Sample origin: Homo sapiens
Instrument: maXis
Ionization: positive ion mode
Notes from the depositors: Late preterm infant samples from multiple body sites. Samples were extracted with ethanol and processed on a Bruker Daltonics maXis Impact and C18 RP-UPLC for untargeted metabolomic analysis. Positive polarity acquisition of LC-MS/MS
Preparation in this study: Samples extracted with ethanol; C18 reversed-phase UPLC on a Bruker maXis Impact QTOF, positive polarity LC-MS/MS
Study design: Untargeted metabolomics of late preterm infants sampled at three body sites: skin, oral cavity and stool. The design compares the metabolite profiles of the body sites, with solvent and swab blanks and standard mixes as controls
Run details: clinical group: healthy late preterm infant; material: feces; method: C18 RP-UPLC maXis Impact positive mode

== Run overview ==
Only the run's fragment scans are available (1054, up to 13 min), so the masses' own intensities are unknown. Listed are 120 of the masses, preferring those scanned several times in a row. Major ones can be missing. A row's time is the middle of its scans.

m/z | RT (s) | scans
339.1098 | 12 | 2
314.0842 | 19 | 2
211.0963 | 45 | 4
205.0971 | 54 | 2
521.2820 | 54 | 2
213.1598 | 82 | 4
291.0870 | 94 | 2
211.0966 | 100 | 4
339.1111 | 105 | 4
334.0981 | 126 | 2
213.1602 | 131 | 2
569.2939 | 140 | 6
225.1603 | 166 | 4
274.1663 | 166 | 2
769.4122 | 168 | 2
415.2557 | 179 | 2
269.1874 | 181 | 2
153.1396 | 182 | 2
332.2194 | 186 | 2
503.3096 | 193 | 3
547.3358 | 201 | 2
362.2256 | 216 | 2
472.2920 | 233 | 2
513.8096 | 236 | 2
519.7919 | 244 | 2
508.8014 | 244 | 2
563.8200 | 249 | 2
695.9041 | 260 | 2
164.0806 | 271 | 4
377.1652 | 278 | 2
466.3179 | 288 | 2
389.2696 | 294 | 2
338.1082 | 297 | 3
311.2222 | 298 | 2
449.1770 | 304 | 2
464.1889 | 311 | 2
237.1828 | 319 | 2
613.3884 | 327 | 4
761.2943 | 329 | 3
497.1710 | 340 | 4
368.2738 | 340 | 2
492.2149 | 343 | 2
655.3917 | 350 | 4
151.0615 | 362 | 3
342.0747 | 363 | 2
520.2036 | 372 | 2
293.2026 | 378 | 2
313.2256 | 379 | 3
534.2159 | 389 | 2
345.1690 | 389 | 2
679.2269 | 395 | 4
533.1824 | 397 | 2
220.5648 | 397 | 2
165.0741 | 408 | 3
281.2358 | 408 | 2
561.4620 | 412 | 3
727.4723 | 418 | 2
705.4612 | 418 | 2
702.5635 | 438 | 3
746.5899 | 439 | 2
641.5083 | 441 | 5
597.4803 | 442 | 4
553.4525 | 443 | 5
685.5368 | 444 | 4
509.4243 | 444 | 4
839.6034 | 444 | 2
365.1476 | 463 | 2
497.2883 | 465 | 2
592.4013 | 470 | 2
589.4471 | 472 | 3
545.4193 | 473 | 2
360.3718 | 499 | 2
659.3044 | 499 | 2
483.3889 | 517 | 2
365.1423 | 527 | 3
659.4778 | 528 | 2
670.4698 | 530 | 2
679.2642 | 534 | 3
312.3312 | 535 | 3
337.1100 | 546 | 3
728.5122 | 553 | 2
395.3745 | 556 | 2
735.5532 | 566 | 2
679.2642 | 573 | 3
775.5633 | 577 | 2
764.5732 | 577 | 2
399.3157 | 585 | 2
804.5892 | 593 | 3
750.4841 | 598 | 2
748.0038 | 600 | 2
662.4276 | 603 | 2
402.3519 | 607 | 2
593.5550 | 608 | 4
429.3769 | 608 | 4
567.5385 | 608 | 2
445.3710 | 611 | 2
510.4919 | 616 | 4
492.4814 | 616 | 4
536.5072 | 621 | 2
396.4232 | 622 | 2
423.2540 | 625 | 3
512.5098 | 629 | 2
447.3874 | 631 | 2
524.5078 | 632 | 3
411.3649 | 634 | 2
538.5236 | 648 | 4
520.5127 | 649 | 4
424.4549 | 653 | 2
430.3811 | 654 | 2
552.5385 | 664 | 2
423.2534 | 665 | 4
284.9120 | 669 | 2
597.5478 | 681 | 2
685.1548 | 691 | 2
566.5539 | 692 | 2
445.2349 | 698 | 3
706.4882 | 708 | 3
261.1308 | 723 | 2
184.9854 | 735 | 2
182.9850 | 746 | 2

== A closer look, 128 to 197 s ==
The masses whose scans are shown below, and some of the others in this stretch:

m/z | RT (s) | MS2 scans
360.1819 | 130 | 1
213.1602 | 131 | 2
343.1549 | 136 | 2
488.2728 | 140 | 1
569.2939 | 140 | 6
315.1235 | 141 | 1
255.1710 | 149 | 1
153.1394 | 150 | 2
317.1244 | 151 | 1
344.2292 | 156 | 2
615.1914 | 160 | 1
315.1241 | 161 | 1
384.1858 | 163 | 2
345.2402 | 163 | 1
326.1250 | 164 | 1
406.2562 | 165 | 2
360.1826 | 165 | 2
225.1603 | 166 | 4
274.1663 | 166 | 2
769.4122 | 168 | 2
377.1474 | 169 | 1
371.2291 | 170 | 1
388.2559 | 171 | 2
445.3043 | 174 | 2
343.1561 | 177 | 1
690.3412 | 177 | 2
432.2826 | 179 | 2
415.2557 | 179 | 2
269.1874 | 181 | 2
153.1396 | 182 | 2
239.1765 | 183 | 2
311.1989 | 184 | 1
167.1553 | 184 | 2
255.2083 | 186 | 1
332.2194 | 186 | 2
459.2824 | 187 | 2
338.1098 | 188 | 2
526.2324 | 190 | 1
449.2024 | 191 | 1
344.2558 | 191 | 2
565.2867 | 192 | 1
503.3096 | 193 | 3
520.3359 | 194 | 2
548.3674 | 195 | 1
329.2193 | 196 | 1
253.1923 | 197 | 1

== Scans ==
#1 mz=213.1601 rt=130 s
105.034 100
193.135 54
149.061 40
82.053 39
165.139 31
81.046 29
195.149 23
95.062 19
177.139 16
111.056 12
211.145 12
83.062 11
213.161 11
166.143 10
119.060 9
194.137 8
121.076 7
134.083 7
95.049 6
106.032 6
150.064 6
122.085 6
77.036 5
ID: Ion formula probably C11H21N2O2+. Confidence 0.79.
Fragment ions: 81.046 C4H5N2+; 83.062 C4H7N2+; 95.049 C6H7O+; 95.062 C5H7N2+; 105.034 C7H5O+; 111.056 C5H7N2O+; 165.139 C10H17N2+; 177.139 C11H17N2+; 195.149 C11H19N2O+; 213.161 C11H21N2O2+ precursor

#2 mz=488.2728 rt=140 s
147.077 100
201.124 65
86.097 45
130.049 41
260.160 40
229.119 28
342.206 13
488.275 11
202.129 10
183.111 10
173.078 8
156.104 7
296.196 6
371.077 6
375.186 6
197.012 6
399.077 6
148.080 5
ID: C21H38N5O8+; most likely C21H37N5O8 as [M+H]+. No structure assigned. Confidence 0.98.
Fragment ions: 86.097 C5H12N+; 130.049 C5H8NO3+; 147.077 C5H11N2O3+; 156.104 C8H14NO2+; 183.111 C4H15N4O4+; 201.124 C9H17N2O3+; 229.119 C10H17N2O4+; 260.160 C11H22N3O4+; 342.206 C16H28N3O5+; 375.186 C15H27N4O7+; 488.275 C21H38N5O8+ precursor

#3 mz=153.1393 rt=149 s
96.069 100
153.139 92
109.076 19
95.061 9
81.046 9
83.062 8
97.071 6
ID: Ion formula C9H17N2+; adduct and structure open. Confidence 1.00.
Fragment ions: 81.046 C4H5N2+; 83.062 C4H7N2+; 95.061 C5H7N2+; 109.076 C6H9N2+; 153.139 C9H17N2+ precursor

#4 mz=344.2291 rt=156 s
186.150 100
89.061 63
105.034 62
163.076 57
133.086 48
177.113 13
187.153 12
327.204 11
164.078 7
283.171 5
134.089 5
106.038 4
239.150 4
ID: Ion formula C14H34NO8+; adduct and structure open. Confidence 0.99.
Fragment ions: 89.061 C4H9O2+; 105.034 C7H5O+; 133.086 C6H13O3+; 163.076 C10H11O2+; 177.113 C8H17O4+; 186.150 C10H20NO2+; 327.204 C14H31O8+

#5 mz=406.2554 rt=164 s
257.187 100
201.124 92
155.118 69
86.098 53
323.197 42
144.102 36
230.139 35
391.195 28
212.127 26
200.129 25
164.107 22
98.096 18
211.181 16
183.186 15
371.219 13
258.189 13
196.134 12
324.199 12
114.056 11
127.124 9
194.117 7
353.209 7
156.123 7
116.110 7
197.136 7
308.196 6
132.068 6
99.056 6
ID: Ion formula probably C18H36N3O7+. Confidence 0.50.
Fragment ions: 86.098 C5H12N+; 98.096 C6H12N+; 99.056 C4H7N2O+; 114.056 C5H8NO2+; 127.124 C7H15N2+; 132.068 C5H10NO3+; 144.102 C7H14NO2+; 155.118 C8H15N2O+; 164.107 C10H14NO+; 183.186 C11H23N2+; 194.117 C11H16NO2+; 196.134 C11H18NO2+; 200.129 C10H18NO3+; 201.124 C9H17N2O3+; 211.181 C12H23N2O+; 230.139 C11H20NO4+; 257.187 C13H25N2O3+; 308.196 C16H26N3O3+; 323.197 C17H27N2O4+; 353.209 C18H29N2O5+; 371.219 C18H31N2O6+

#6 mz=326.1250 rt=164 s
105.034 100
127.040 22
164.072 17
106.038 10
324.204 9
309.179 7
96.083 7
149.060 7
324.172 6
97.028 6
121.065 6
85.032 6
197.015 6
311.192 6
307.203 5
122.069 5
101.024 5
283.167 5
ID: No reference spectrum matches. No confident formula. Neutral losses: C6H10O5 to 164.072.

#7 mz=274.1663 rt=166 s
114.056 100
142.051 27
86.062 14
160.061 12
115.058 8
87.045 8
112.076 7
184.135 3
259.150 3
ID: C13H24NO5+; most likely C13H23NO5 as [M+H]+. No structure assigned. Confidence 0.96. Likely class: Carboxylic acids and derivatives.
Chance of each structure for C13H23NO5 [M+H]+: CCCCCC(=O)CC(NCCCC(=O)O)C(=O)O (in silico): 0.21; not listed: 0.79
Fragment ions: 86.062 C4H8NO+; 87.045 C4H7O2+; 112.076 C6H10NO+; 114.056 C5H8NO2+; 142.051 C6H8NO3+; 160.061 C6H10NO4+

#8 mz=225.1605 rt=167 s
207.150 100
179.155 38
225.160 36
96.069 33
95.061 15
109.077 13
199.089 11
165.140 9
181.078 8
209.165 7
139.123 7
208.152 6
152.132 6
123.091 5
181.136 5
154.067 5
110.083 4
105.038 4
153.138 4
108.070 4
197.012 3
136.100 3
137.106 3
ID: Ion formula C12H21N2O2+; adduct and structure open. Confidence 1.00.
Fragment ions: 95.061 C5H7N2+; 109.077 C6H9N2+; 123.091 C7H11N2+; 139.123 C8H15N2+; 165.140 C10H17N2+; 179.155 C11H19N2+; 181.136 C10H17N2O+; 207.150 C12H19N2O+; 225.160 C12H21N2O2+ precursor

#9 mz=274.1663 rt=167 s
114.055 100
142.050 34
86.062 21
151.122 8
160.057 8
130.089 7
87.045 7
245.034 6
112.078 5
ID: C13H24NO5+; most likely C13H23NO5 as [M+H]+. No structure assigned. Confidence 0.95. Likely class: Carboxylic acids and derivatives.
Chance of each structure for C13H23NO5 [M+H]+: CCCCCC(=O)CC(NCCCC(=O)O)C(=O)O (in silico): 0.21; not listed: 0.79
Fragment ions: 86.062 C4H8NO+; 87.045 C4H7O2+; 114.055 C5H8NO2+; 142.050 C6H8NO3+

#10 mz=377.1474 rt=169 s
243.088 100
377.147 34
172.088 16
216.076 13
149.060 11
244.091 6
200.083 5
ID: [M+H]+ of C17H20N4O6: Riboflavin, Cc1cc2nc3c(=O)[nH]c(=O)nc-3n(CC(O)C(O)C(O)CO)c2cc1C. Confidence 0.94.
Chance of each structure for C17H20N4O6 [M+H]+: Riboflavin, Cc1cc2nc3c(=O)[nH]c(=O)nc-3n(CC(O)C(O)C(O)CO)c2cc1C: 0.94; not listed: 0.06
Fragment ions: 149.060 C9H9O2+; 172.088 C10H10N3+; 200.083 C11H10N3O+; 377.147 C17H21N4O6+ precursor

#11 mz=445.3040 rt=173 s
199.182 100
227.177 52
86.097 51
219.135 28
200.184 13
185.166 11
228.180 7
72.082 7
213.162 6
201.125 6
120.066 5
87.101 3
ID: C21H41N4O6+; most likely C21H40N4O6 as [M+H]+. No structure assigned. Confidence 0.99.
Fragment ions: 72.082 C4H10N+; 86.097 C5H12N+; 120.066 C4H10NO3+; 185.166 C10H21N2O+; 199.182 C11H23N2O+; 201.125 C9H17N2O3+; 213.162 C11H21N2O2+; 219.135 C9H19N2O4+; 227.177 C12H23N2O2+

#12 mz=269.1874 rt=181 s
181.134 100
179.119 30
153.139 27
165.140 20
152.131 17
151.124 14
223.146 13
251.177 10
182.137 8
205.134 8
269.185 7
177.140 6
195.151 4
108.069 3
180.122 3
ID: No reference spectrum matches. Candidate ion formulas, none certain: C14H25N2O3+, score 0.88. The first would be C14H24N2O3 as [M+H]+. Assuming C14H25N2O3+: assigned product ions: 251.177 C14H23N2O2+, 223.146 C12H19N2O2+, 205.134 C12H17N2O+, 181.134 C10H17N2O+, 179.119 C10H15N2O+, 177.140 C11H17N2+, 165.140 C10H17N2+, 153.139 C9H17N2+, 151.124 C9H15N2+. Neutral losses: H2O to 251.177, C2H6O to 223.146.

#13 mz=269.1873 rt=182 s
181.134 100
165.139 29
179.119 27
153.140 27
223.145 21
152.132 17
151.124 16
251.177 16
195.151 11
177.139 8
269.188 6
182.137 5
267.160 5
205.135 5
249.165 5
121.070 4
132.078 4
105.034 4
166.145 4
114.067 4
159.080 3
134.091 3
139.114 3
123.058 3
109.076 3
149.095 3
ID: Level 4: C14H24N2O3 | [M+H]+.
Fragment ions: 105.034 C7H5O+; 151.124 C9H15N2+; 153.140 C9H17N2+; 165.139 C10H17N2+; 177.139 C11H17N2+; 179.119 C10H15N2O+; 181.134 C10H17N2O+; 195.151 C11H19N2O+; 205.135 C12H17N2O+; 223.145 C12H19N2O2+; 251.177 C14H23N2O2+; 269.188 C14H25N2O3+ precursor

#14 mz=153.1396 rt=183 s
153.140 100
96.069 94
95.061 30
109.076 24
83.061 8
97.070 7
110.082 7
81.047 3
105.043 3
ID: Ion formula C9H17N2+; adduct and structure open. Confidence 1.00.
Fragment ions: 83.061 C4H7N2+; 95.061 C5H7N2+; 109.076 C6H9N2+; 153.140 C9H17N2+ precursor

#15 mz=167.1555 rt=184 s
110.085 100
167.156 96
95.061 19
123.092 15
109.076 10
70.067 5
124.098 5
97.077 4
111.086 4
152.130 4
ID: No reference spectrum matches. Candidate ion formulas, none certain: C10H19N2+, score 0.82. The first would be C10H18N2 as [M+H]+. Assuming C10H19N2+: fragments: 123.092 C7H11N2+, 109.076 C6H9N2+, 95.061 C5H7N2+, 70.067 C4H8N+.

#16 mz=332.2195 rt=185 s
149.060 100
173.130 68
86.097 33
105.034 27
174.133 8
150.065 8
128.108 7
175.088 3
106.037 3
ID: C15H30N3O5+; most likely C15H29N3O5 as [M+H]+. No structure assigned. Confidence 0.98.
Chance of each structure for C15H29N3O5 [M+H]+: Ser-Leu-Leu, CC(C)CC(NC(=O)C(CC(C)C)NC(=O)C(N)CO)C(=O)O: 0.15; Ser-Ile-Leu, CCC(C)C(NC(=O)C(N)CO)C(=O)NC(CC(C)C)C(=O)O: 0.05; Ser-Leu-Ile, CCC(C)C(NC(=O)C(CC(C)C)NC(=O)C(N)CO)C(=O)O: 0.04; Ser-Ile-Ile, CCC(C)C(NC(=O)C(NC(=O)C(N)CO)C(C)CC)C(=O)O: 0.04; not listed: 0.72
Fragment ions: 86.097 C5H12N+; 105.034 C7H5O+; 128.108 C7H14NO+; 149.060 C9H9O2+; 173.130 C8H17N2O2+

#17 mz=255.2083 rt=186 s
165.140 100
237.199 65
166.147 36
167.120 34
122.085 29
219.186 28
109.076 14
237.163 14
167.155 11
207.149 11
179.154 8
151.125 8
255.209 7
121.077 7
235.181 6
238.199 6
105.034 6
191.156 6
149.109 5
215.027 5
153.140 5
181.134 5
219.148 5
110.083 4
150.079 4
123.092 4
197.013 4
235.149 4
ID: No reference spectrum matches. Candidate ion formulas, none certain: C14H27N2O2+, score 0.87. Assuming C14H27N2O2+: fragments: 237.199 C14H25N2O+, 219.186 C14H23N2+, 207.149 C12H19N2O+, 191.156 C12H19N2+, 181.134 C10H17N2O+, 179.154 C11H19N2+, 167.155 C10H19N2+, 167.120 C9H15N2O+, 165.140 C10H17N2+, 153.140 C9H17N2+, 151.125 C9H15N2+, 123.092 C7H11N2+, 121.077 C7H9N2+, 109.076 C6H9N2+, 105.034 C7H5O+. Neutral losses: H2O to 237.199, 2 H2O to 219.186.

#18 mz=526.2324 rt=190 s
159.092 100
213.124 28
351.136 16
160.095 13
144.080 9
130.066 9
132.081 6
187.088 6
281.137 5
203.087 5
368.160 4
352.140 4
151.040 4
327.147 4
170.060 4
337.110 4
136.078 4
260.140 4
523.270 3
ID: C26H32N5O7+; most likely C26H31N5O7 as [M+H]+. No structure assigned. Confidence 0.93.
Chance of each structure for C26H31N5O7 [M+H]+: CC(O)C(NC(=O)CN)C(=O)NC(Cc1c[nH]c2ccccc12)C(=O)NC(Cc1ccc(O)cc1)C(=O)O (in silico): 0.19; not listed: 0.81
Fragment ions: 130.066 C9H8N+; 132.081 C9H10N+; 144.080 C10H10N+; 151.040 C8H7O3+; 159.092 C10H11N2+; 187.088 C11H11N2O+; 203.087 C16H11+; 213.124 C10H17N2O3+

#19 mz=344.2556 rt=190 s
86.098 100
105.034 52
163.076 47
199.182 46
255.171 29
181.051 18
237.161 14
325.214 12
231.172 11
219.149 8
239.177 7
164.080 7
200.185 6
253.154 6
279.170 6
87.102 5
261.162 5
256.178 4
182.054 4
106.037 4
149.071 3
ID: C17H34N3O4+; most likely C17H33N3O4 as [M+H]+. No structure assigned. Confidence 0.96.
Chance of each structure for C17H33N3O4 [M+H]+: Leu-Leu-Val, CC(C)CC(N)C(=O)NC(CC(C)C)C(=O)NC(C(=O)O)C(C)C: 0.06; Ile-Leu-Val, CCC(C)C(N)C(=O)NC(CC(C)C)C(=O)NC(C(=O)O)C(C)C: 0.03; Leu-Ile-Val, CCC(C)C(NC(=O)C(N)CC(C)C)C(=O)NC(C(=O)O)C(C)C: 0.03; not listed: 0.88
Fragment ions: 86.098 C5H12N+; 105.034 C7H5O+; 163.076 C10H11O2+; 181.051 C9H9O4+; 199.182 C11H23N2O+; 231.172 C11H23N2O3+; 239.177 C13H23N2O2+; 255.171 C13H23N2O3+

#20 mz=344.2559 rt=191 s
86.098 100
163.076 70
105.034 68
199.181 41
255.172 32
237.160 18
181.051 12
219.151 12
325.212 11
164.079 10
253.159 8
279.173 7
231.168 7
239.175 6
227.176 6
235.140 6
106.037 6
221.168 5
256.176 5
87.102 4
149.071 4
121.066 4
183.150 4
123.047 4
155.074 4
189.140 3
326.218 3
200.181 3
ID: C17H34N3O4+; most likely C17H33N3O4 as [M+H]+. No structure assigned. Confidence 0.95.
Chance of each structure for C17H33N3O4 [M+H]+: Leu-Leu-Val, CC(C)CC(N)C(=O)NC(CC(C)C)C(=O)NC(C(=O)O)C(C)C: 0.06; Ile-Leu-Val, CCC(C)C(N)C(=O)NC(CC(C)C)C(=O)NC(C(=O)O)C(C)C: 0.03; Leu-Ile-Val, CCC(C)C(NC(=O)C(N)CC(C)C)C(=O)NC(C(=O)O)C(C)C: 0.03; not listed: 0.88
Fragment ions: 86.098 C5H12N+; 105.034 C7H5O+; 121.066 C8H9O+; 149.071 C8H9N2O+; 163.076 C10H11O2+; 181.051 C9H9O4+; 199.181 C11H23N2O+; 227.176 C12H23N2O2+; 239.175 C13H23N2O2+; 255.172 C13H23N2O3+

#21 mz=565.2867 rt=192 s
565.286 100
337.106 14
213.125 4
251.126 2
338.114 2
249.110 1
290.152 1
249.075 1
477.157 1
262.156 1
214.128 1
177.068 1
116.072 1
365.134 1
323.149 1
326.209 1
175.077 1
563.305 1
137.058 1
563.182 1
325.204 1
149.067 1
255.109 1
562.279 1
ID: Ion formula probably C24H46NaO13+. This ion alone may not settle the call.

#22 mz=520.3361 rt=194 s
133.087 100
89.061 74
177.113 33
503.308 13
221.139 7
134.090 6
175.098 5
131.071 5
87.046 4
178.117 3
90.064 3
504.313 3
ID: [M+NH4]+, C22H46O12, OCCOCCOCCOCCOCCOCCOCCOCCOCCOCCOCCO, undecaethylene glycol [level 2].
Fragment ions: 87.046 C4H7O2+; 89.061 C4H9O2+ (piece *CCOCCO); 131.071 C6H11O3+; 133.087 C6H13O3+ (piece *CCOCCOCCO); 175.098 C8H15O4+; 177.113 C8H17O4+ (piece *CCOCCOCCOCCO); 221.139 C10H21O5+ (piece *CCOCCOCCOCCOCCO); 503.308 C22H47O12+

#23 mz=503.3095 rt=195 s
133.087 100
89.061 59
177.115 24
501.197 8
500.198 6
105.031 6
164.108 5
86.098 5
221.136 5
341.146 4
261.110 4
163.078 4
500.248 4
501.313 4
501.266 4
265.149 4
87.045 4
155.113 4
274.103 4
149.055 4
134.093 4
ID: Elutes with scan 22, and together they fit one molecule, C22H46O12, as [M+NH4]+ there and [M+H]+ here. [M+H]+ of C22H46O12: undecaethylene glycol, OCCOCCOCCOCCOCCOCCOCCOCCOCCOCCOCCO. Confidence 0.92.
Chance of each structure for C22H46O12 [M+H]+: undecaethylene glycol, OCCOCCOCCOCCOCCOCCOCCOCCOCCOCCOCCO: 0.92; not listed: 0.08
Fragment ions: 89.061 C4H9O2+ (piece *CCOCCO); 133.087 C6H13O3+ (piece *CCOCCOCCO); 177.115 C8H17O4+ (piece *CCOCCOCCOCCO); 221.136 C17H17+; 261.110 C15H17O4+

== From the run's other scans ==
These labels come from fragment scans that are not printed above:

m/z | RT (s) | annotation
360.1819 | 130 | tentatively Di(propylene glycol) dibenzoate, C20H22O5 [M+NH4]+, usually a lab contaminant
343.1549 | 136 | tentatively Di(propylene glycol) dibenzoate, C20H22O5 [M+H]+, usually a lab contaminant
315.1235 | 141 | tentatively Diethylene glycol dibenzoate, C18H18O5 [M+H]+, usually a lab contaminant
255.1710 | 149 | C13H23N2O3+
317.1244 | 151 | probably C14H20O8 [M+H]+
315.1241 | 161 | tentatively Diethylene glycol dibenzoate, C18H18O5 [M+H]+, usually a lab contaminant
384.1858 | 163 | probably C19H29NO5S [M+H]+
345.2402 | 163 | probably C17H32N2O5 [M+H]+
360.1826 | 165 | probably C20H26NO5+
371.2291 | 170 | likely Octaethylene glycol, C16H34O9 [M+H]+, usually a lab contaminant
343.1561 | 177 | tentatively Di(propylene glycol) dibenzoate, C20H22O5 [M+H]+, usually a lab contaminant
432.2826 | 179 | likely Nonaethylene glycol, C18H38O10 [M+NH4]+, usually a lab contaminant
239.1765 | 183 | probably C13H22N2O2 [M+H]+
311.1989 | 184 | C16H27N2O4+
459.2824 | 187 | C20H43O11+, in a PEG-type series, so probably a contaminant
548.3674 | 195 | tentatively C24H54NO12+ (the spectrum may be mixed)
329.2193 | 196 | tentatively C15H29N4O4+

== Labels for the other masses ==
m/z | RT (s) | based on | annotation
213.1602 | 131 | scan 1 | tentatively C11H21N2O2+
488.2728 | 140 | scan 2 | probably C21H37N5O8 [M+H]+
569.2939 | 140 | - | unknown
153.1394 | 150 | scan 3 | C9H17N2+
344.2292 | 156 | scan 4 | C14H34NO8+
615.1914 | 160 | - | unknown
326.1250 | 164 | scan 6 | unknown
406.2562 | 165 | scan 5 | tentatively C18H36N3O7+
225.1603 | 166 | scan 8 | C12H21N2O2+
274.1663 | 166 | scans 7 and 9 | probably C13H23NO5 [M+H]+
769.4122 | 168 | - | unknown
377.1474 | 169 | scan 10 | Riboflavin, C17H20N4O6 [M+H]+
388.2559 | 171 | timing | probably [M+NH4]+ of the molecule that gives 371.2291 (likely Octaethylene glycol), usually a lab contaminant
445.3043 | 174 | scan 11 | probably C21H40N4O6 [M+H]+
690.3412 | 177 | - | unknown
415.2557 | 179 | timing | probably [M+H]+ of the molecule that gives 432.2826 (likely Nonaethylene glycol), usually a lab contaminant
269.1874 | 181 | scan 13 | probably C14H24N2O3 [M+H]+
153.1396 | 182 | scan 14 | C9H17N2+
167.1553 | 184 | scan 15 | unknown
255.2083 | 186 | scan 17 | unknown
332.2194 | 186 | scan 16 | probably C15H29N3O5 [M+H]+
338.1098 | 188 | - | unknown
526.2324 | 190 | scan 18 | probably C26H31N5O7 [M+H]+
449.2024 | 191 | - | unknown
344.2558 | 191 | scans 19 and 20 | probably C17H33N3O4 [M+H]+
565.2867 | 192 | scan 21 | tentatively C24H46NaO13+
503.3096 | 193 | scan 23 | undecaethylene glycol, C22H46O12 [M+H]+, usually a lab contaminant
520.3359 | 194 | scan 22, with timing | probably [M+NH4]+ of the molecule that gives 503.3096 (undecaethylene glycol), usually a lab contaminant
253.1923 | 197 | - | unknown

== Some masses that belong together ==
- At 170 s, 2 masses probably come from one molecule, likely Octaethylene glycol (C16H34O9), usually a lab contaminant: 371.2291 [M+H]+ and 388.2559 [M+NH4]+.
- At 179 s, 2 masses probably come from one molecule, likely Nonaethylene glycol (C18H38O10), usually a lab contaminant: 432.2826 [M+NH4]+ and 415.2557 [M+H]+.
- At 193 s, 2 masses probably come from one molecule, undecaethylene glycol (C22H46O12), usually a lab contaminant: 503.3096 [M+H]+ and 520.3359 [M+NH4]+.